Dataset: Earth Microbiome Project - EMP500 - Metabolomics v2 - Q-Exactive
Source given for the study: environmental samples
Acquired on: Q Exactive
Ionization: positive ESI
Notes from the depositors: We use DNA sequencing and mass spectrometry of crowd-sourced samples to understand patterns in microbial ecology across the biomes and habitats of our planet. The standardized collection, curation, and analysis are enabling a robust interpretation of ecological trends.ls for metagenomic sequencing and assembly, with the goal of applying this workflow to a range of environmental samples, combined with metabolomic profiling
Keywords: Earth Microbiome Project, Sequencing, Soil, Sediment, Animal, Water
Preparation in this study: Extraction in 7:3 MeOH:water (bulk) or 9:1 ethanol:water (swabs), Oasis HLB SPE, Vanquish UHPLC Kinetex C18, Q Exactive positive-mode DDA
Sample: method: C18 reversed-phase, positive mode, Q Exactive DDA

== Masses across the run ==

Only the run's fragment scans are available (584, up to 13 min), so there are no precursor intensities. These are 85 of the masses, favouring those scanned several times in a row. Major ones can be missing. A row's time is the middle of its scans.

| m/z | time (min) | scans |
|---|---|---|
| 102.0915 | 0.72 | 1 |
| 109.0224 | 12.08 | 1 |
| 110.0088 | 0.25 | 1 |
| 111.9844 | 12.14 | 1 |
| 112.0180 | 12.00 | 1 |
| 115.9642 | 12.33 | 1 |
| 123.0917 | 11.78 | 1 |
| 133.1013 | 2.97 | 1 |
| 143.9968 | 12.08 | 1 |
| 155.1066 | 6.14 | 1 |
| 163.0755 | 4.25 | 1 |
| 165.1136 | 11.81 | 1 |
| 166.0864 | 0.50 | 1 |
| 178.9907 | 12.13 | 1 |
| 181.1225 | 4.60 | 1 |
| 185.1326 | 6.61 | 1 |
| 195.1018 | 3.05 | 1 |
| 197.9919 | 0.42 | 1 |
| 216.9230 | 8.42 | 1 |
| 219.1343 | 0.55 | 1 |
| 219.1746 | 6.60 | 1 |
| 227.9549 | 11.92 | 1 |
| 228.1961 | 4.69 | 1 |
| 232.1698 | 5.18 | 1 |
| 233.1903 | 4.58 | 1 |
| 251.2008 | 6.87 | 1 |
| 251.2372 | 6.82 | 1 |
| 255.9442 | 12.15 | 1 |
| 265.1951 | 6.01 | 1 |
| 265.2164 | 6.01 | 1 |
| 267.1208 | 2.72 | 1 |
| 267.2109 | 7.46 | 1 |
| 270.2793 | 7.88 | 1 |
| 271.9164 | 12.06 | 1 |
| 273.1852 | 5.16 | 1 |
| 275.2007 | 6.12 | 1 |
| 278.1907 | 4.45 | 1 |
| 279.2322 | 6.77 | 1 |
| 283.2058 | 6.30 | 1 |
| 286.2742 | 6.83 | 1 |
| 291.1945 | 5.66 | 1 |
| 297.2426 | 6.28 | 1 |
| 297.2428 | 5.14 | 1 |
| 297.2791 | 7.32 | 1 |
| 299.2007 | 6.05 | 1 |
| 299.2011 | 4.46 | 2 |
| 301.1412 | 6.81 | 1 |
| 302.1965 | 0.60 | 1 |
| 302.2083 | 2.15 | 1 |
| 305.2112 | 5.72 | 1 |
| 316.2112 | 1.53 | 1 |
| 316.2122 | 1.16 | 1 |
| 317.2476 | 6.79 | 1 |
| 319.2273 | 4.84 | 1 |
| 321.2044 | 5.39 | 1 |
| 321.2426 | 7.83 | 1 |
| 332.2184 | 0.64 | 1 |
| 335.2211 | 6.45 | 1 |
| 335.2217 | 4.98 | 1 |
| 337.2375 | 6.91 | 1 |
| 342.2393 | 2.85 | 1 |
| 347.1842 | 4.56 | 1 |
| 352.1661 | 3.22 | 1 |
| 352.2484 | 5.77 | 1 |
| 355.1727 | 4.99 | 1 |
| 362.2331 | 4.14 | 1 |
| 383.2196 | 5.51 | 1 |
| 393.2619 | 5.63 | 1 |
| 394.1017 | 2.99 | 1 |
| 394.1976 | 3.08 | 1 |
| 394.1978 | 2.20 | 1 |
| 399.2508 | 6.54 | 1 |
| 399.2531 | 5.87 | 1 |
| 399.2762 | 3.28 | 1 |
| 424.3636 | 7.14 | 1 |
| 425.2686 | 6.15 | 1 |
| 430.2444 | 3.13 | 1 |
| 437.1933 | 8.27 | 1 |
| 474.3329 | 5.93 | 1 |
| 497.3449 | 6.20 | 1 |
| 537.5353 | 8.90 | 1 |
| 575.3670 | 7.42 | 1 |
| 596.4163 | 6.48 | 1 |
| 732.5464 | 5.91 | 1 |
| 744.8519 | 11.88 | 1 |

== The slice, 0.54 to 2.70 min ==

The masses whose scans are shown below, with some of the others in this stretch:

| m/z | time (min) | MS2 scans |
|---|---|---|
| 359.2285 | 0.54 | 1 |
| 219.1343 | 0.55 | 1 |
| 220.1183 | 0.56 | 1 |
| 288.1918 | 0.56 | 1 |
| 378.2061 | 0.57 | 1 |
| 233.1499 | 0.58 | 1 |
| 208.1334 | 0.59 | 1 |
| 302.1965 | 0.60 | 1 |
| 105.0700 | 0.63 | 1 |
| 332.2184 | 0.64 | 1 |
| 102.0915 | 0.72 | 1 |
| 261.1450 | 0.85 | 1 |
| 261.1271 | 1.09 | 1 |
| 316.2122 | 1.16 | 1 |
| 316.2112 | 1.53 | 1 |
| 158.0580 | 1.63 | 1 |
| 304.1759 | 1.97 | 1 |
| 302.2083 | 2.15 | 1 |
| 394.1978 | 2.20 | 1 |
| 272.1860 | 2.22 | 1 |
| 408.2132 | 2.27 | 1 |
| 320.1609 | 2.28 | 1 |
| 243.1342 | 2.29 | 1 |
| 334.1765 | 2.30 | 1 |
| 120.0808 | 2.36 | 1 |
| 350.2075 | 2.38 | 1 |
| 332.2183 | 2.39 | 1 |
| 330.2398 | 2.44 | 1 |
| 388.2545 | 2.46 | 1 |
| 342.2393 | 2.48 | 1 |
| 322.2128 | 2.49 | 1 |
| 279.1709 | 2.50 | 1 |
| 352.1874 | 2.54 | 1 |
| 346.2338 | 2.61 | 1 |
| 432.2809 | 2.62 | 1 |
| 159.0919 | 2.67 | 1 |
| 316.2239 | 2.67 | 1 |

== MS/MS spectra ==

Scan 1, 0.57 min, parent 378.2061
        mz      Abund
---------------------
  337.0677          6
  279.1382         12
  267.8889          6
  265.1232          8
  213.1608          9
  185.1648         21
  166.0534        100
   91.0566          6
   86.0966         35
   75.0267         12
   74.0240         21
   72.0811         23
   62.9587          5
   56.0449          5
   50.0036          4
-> C16H32N3O5S+; most likely C16H31N3O5S as [M+H]+. No structure assigned.
Peak assignments:
  279.1382 C11H23N2O4S+ (loss of C5H9NO)
  213.1608 C11H21N2O2+
  185.1648 C10H21N2O+
  166.0534 C5H12NO3S+
  86.0966 C5H12N+
  75.0267 C3H7S+
  74.0240 C2H4NO2+
  72.0811 C4H10N+
Chance of each structure for C16H31N3O5S [M+H]+:
  CC(C)CC(N)C(=O)NC(C(=O)NC(CCS(C)=O)C(=O)O)C(C)C (in silico) 12%
  CCC(C)C(N)C(=O)NC(C(=O)NC(CCS(C)=O)C(=O)O)C(C)C (in silico) 7%
  other 81%

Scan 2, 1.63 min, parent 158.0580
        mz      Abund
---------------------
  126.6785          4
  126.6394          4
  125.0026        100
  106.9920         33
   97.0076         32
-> Ion formula C8H9NNaO+; adduct and structure open. This ion alone may not settle the call. Much of the strong signal is not assigned to this ion.

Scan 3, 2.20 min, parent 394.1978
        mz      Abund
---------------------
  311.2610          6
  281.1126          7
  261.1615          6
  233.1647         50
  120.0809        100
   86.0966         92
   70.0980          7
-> Tentatively Ile-Phe-Asp, CCC(C)C(N)C(=O)NC(Cc1ccccc1)C(=O)NC(CC(=O)O)C(=O)O or a related isomer (C19H27N3O6, [M+H]+). Likely class: Carboxylic acids and derivatives.
Peak assignments:
  281.1126 C13H17N2O5+
  233.1647 C14H21N2O+
  120.0809 C8H10N+
  86.0966 C5H12N+

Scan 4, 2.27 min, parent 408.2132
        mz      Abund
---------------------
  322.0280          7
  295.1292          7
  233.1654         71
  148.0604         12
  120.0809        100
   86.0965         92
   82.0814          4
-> C20H30N3O6+; most likely C20H29N3O6 as [M+H]+. No structure assigned. Likely class: Polypeptides.
Peak assignments:
  295.1292 C14H19N2O5+
  233.1654 C14H21N2O+
  148.0604 C5H10NO4+
  120.0809 C8H10N+
  86.0965 C5H12N+
Chance of each structure for C20H29N3O6 [M+H]+:
  Leu-Phe-Glu, CC(C)CC(N)C(=O)NC(Cc1ccccc1)C(=O)NC(CCC(=O)O)C(=O)O 28%
  Ile-Phe-Glu, CCC(C)C(N)C(=O)NC(Cc1ccccc1)C(=O)NC(CCC(=O)O)C(=O)O 17%
  other 55%

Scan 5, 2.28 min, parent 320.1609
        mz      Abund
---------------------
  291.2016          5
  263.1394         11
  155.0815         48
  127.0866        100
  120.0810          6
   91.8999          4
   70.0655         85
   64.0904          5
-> [M+H]+ of C16H21N3O4; probably Gly-Pro-Phe, NCC(=O)N1CCCC1C(=O)NC(Cc1ccccc1)C(=O)O or a near isomer.
Peak assignments:
  263.1394 C14H19N2O3+ (loss of C2H3NO)
  155.0815 C7H11N2O2+
  127.0866 C6H11N2O+
  120.0810 C8H10N+
  70.0655 C4H8N+

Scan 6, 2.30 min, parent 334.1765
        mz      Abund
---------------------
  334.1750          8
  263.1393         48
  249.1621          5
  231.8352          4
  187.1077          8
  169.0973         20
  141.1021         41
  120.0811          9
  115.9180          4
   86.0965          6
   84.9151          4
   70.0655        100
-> [M+H]+ of C17H23N3O4; probably Ala-Pro-Phe, CC(N)C(=O)N1CCCC1C(=O)NC(Cc1ccccc1)C(=O)O or a near isomer.
Peak assignments:
  334.1750 C17H24N3O4+ precursor
  263.1393 C14H19N2O3+ (loss of C3H5NO)
  187.1077 C8H15N2O3+
  169.0973 C8H13N2O2+
  141.1021 C7H13N2O+
  120.0811 C8H10N+
  86.0965 C5H12N+
  70.0655 C4H8N+

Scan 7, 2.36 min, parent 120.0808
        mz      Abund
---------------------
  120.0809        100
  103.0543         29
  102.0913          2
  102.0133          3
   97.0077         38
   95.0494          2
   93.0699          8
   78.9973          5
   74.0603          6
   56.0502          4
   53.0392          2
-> Ion formula C8H10N+; adduct and structure open. Possibly formed in the source.

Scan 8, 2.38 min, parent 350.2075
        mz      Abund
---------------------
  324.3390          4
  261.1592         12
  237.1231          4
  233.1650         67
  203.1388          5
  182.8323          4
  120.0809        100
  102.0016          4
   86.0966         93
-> Tentatively Phe-Ile-Ala, CCC(C)C(NC(=O)C(N)Cc1ccccc1)C(=O)NC(C)C(=O)O or a related isomer (C18H27N3O4, [M+H]+).
Peak assignments:
  261.1592 C15H21N2O2+ (loss of C3H7NO2)
  237.1231 C12H17N2O3+
  233.1650 C14H21N2O+
  203.1388 C9H19N2O3+
  120.0809 C8H10N+
  86.0966 C5H12N+
Chance of each structure for C18H27N3O4 [M+H]+:
  Phe-Ile-Ala, CCC(C)C(NC(=O)C(N)Cc1ccccc1)C(=O)NC(C)C(=O)O 6%
  Leu-Phe-Ala, CC(C)CC(N)C(=O)NC(Cc1ccccc1)C(=O)NC(C)C(=O)O 6%
  Ile-Phe-Ala, CCC(C)C(N)C(=O)NC(Cc1ccccc1)C(=O)NC(C)C(=O)O 4%
  Phe-Ala-Ile, CCC(C)C(NC(=O)C(C)NC(=O)C(N)Cc1ccccc1)C(=O)O 3%
  other 81%

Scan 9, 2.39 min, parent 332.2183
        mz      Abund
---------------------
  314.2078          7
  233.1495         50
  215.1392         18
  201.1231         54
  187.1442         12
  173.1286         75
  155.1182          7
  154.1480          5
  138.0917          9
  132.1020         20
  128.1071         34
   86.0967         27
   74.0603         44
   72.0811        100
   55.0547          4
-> C15H30N3O5+; most likely C15H29N3O5 as [M+H]+. No structure assigned.
Peak assignments:
  314.2078 C15H28N3O4+ (loss of H2O)
  233.1495 C10H21N2O4+ (loss of C5H9NO)
  215.1392 C10H19N2O3+
  201.1231 C9H17N2O3+
  187.1442 C9H19N2O2+
  173.1286 C8H17N2O2+
  155.1182 C8H15N2O+
  138.0917 C8H12NO+
  132.1020 C6H14NO2+
  128.1071 C7H14NO+
  86.0967 C5H12N+
  74.0603 C3H8NO+
  72.0811 C4H10N+
  55.0547 C4H7+
Chance of each structure for C15H29N3O5 [M+H]+:
  Val-Thr-Leu, CC(C)CC(NC(=O)C(NC(=O)C(N)C(C)C)C(C)O)C(=O)O 16%
  Val-Thr-Ile, CCC(C)C(NC(=O)C(NC(=O)C(N)C(C)C)C(C)O)C(=O)O 6%
  other 78%

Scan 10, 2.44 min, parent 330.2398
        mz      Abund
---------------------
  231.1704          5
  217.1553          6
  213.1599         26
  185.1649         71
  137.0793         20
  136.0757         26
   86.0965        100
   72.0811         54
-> C16H32N3O4+; most likely C16H31N3O4 as [M+H]+. No structure assigned.
Peak assignments:
  231.1704 C11H23N2O3+ (loss of C5H9NO)
  217.1553 C10H21N2O3+
  213.1599 C11H21N2O2+
  185.1649 C10H21N2O+
  136.0757 C8H10NO+
  86.0965 C5H12N+
  72.0811 C4H10N+
Chance of each structure for C16H31N3O4 [M+H]+:
  Leu-Val-Val, CC(C)CC(N)C(=O)NC(C(=O)NC(C(=O)O)C(C)C)C(C)C 11%
  Ile-Val-Val, CCC(C)C(N)C(=O)NC(C(=O)NC(C(=O)O)C(C)C)C(C)C 5%
  Val-Ile-Val, CCC(C)C(NC(=O)C(N)C(C)C)C(=O)NC(C(=O)O)C(C)C 5%
  Val-Leu-Val, CC(C)CC(NC(=O)C(N)C(C)C)C(=O)NC(C(=O)O)C(C)C 3%
  other 76%

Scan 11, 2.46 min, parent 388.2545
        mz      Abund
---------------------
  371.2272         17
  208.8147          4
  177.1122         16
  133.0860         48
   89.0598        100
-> Likely Octaethylene glycol, OCCOCCOCCOCCOCCOCCOCCOCCO (C16H34O9, [M+NH4]+). Likely class: Organooxygen compounds.
Peak assignments:
  371.2272 C16H35O9+ (loss of NH3)
  177.1122 C8H17O4+ (piece *CCOCCOCCOCCO)
  133.0860 C6H13O3+ (piece *CCOCCOCCO)
  89.0598 C4H9O2+ (piece *CCOCCO)
Chance of each structure for C16H34O9 [M+NH4]+:
  Octaethylene glycol, OCCOCCOCCOCCOCCOCCOCCOCCO 90%
  other 10%

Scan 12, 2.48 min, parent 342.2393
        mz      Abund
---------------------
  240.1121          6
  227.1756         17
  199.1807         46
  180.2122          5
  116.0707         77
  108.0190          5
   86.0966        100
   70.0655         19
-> Tentatively Ile-Ile-Pro, CCC(C)C(N)C(=O)NC(C(=O)N1CCCC1C(=O)O)C(C)CC or a related isomer (C17H31N3O4, [M+H]+).
Peak assignments:
  227.1756 C12H23N2O2+
  199.1807 C11H23N2O+
  116.0707 C5H10NO2+
  108.0190 C4H2N3O+
  86.0966 C5H12N+
  70.0655 C4H8N+
Chance of each structure for C17H31N3O4 [M+H]+:
  Ile-Ile-Pro, CCC(C)C(N)C(=O)NC(C(=O)N1CCCC1C(=O)O)C(C)CC 25%
  Ile-Leu-Pro, CCC(C)C(N)C(=O)NC(CC(C)C)C(=O)N1CCCC1C(=O)O 8%
  Leu-Ile-Pro, CCC(C)C(NC(=O)C(N)CC(C)C)C(=O)N1CCCC1C(=O)O 5%
  Leu-Leu-Pro, CC(C)CC(N)C(=O)NC(CC(C)C)C(=O)N1CCCC1C(=O)O 5%
  other 57%

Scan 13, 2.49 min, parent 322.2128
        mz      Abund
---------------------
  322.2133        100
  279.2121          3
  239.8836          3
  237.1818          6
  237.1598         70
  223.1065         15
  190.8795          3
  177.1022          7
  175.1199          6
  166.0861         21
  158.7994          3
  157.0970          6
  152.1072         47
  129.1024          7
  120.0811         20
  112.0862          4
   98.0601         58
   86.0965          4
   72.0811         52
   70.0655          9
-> Tentative composition C17H28N3O3+.
Peak assignments:
  322.2133 C17H28N3O3+ precursor
  237.1598 C13H21N2O2+ (loss of C4H7NO)
  177.1022 C10H13N2O+
  166.0861 C9H12NO2+
  157.0970 C7H13N2O2+
  152.1072 C9H14NO+
  129.1024 C6H13N2O+
  120.0811 C8H10N+
  112.0862 C5H10N3+
  98.0601 C5H8NO+
  86.0965 C5H12N+
  72.0811 C4H10N+
  70.0655 C4H8N+
Chance of each structure for C17H27N3O3 [M+H]+:
  O=C1CCCN1CCC(CCN1CCCC1=O)N1CCCC1=O (in silico) 14%
  other 86%

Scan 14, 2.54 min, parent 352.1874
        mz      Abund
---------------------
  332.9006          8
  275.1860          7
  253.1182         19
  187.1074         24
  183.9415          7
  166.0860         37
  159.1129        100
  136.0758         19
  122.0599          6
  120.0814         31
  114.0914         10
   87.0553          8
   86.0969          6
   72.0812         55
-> Tentatively Val-Ser-Phe, CC(C)C(N)C(=O)NC(CO)C(=O)NC(Cc1ccccc1)C(=O)O or a related isomer (C17H25N3O5, [M+H]+). Likely class: Polypeptides.
Peak assignments:
  253.1182 C12H17N2O4+ (loss of C5H9NO)
  187.1074 C8H15N2O3+
  166.0860 C9H12NO2+
  159.1129 C7H15N2O2+
  136.0758 C8H10NO+
  122.0599 C7H8NO+
  120.0814 C8H10N+
  114.0914 C6H12NO+
  87.0553 C3H7N2O+
  86.0969 C5H12N+
  72.0812 C4H10N+

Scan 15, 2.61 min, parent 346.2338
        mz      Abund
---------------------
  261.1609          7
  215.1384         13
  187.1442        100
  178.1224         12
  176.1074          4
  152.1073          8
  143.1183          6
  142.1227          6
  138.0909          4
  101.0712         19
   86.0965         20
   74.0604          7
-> Tentatively Thr-Ile-Leu, CCC(C)C(NC(=O)C(N)C(C)O)C(=O)NC(CC(C)C)C(=O)O or a related isomer (C16H31N3O5, [M+H]+).
Peak assignments:
  261.1609 C15H21N2O2+
  215.1384 C10H19N2O3+
  187.1442 C9H19N2O2+
  178.1224 C11H16NO+
  176.1074 C11H14NO+
  152.1073 C9H14NO+
  143.1183 C7H15N2O+
  142.1227 C8H16NO+
  138.0909 C8H12NO+
  101.0712 C4H9N2O+
  86.0965 C5H12N+
  74.0604 C3H8NO+
Chance of each structure for C16H31N3O5 [M+H]+:
  Thr-Ile-Leu, CCC(C)C(NC(=O)C(N)C(C)O)C(=O)NC(CC(C)C)C(=O)O 9%
  Thr-Ile-Ile, CCC(C)C(NC(=O)C(NC(=O)C(N)C(C)O)C(C)CC)C(=O)O 5%
  Thr-Leu-Leu, CC(C)CC(NC(=O)C(CC(C)C)NC(=O)C(N)C(C)O)C(=O)O 5%
  Thr-Leu-Ile, CCC(C)C(NC(=O)C(CC(C)C)NC(=O)C(N)C(C)O)C(=O)O 4%
  other 77%

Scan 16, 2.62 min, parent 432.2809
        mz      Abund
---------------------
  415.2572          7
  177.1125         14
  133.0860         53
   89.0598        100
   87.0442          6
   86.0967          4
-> Likely Nonaethylene glycol, OCCOCCOCCOCCOCCOCCOCCOCCOCCO (C18H38O10, [M+NH4]+).
Peak assignments:
  177.1125 C8H17O4+ (piece *CCOCCOCCOCCO)
  133.0860 C6H13O3+ (piece *CCOCCOCCO)
  89.0598 C4H9O2+ (piece *CCOCCO)
  87.0442 C4H7O2+
Chance of each structure for C18H38O10 [M+NH4]+:
  Nonaethylene glycol, OCCOCCOCCOCCOCCOCCOCCOCCOCCO 87%
  other 13%

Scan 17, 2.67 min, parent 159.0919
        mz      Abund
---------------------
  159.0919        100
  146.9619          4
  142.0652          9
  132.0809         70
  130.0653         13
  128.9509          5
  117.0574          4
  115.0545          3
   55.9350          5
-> C10H11N2+; most likely C10H10N2 as [M+H]+. No structure assigned.
Peak assignments:
  159.0919 C10H11N2+ precursor
  142.0652 C10H8N+ (loss of NH3)
  132.0809 C9H10N+ (loss of HCN)
  130.0653 C9H8N+ (loss of CH3N)
  115.0545 C9H7+ (loss of CH4N2)
Chance of each structure for C10H10N2 [M+H]+:
  1,2,3,4-tetrahydropyrrolo[2,3-b]indole, c1ccc2c3c([nH]c2c1)NCC3 15%
  other 85%

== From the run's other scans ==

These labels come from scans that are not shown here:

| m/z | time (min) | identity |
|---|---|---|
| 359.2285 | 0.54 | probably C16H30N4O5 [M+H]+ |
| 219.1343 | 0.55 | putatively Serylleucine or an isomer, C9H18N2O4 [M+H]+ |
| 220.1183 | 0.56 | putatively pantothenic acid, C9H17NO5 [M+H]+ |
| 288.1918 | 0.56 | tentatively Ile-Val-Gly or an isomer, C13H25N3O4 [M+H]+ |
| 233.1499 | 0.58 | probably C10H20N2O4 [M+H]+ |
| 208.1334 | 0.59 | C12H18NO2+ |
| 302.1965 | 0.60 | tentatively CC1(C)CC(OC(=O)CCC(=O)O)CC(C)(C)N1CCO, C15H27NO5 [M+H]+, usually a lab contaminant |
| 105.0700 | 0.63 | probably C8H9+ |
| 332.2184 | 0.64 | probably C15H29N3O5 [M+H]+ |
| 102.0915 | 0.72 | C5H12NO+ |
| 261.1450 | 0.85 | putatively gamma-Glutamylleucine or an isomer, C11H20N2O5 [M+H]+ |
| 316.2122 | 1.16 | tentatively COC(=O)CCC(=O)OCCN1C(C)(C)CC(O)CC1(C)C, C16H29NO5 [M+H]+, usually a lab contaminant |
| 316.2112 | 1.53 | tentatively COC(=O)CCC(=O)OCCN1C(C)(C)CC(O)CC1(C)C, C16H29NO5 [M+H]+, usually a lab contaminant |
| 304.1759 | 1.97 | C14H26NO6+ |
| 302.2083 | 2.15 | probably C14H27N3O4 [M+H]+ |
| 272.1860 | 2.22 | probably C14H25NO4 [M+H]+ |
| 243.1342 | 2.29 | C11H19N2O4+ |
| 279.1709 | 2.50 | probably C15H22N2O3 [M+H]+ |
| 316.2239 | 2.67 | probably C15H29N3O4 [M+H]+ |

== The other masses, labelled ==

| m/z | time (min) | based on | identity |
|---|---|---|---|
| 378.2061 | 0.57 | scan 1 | probably C16H31N3O5S [M+H]+ |
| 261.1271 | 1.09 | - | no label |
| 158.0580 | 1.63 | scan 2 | probably C8H9NNaO+ (the spectrum may be mixed) |
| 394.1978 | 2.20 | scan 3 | tentatively Ile-Phe-Asp or an isomer, C19H27N3O6 [M+H]+ |
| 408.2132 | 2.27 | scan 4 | probably C20H29N3O6 [M+H]+ |
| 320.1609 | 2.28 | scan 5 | likely Gly-Pro-Phe or an isomer, C16H21N3O4 [M+H]+ |
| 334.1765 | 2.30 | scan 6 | likely Ala-Pro-Phe or an isomer, C17H23N3O4 [M+H]+ |
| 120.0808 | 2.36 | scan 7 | probably C8H10N+ |
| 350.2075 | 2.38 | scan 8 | tentatively Phe-Ile-Ala or an isomer, C18H27N3O4 [M+H]+ |
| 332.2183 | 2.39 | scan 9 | probably C15H29N3O5 [M+H]+ |
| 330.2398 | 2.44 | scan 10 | probably C16H31N3O4 [M+H]+ |
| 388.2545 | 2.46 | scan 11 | likely Octaethylene glycol, C16H34O9 [M+NH4]+, usually a lab contaminant |
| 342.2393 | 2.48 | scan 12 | tentatively Ile-Ile-Pro or an isomer, C17H31N3O4 [M+H]+ |
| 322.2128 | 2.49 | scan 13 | tentatively C17H28N3O3+ |
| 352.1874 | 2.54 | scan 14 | tentatively Val-Ser-Phe or an isomer, C17H25N3O5 [M+H]+ |
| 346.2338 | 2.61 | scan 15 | tentatively Thr-Ile-Leu or an isomer, C16H31N3O5 [M+H]+ |
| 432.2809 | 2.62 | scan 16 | likely Nonaethylene glycol, C18H38O10 [M+NH4]+, usually a lab contaminant |
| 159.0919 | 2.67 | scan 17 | probably C10H10N2 [M+H]+ |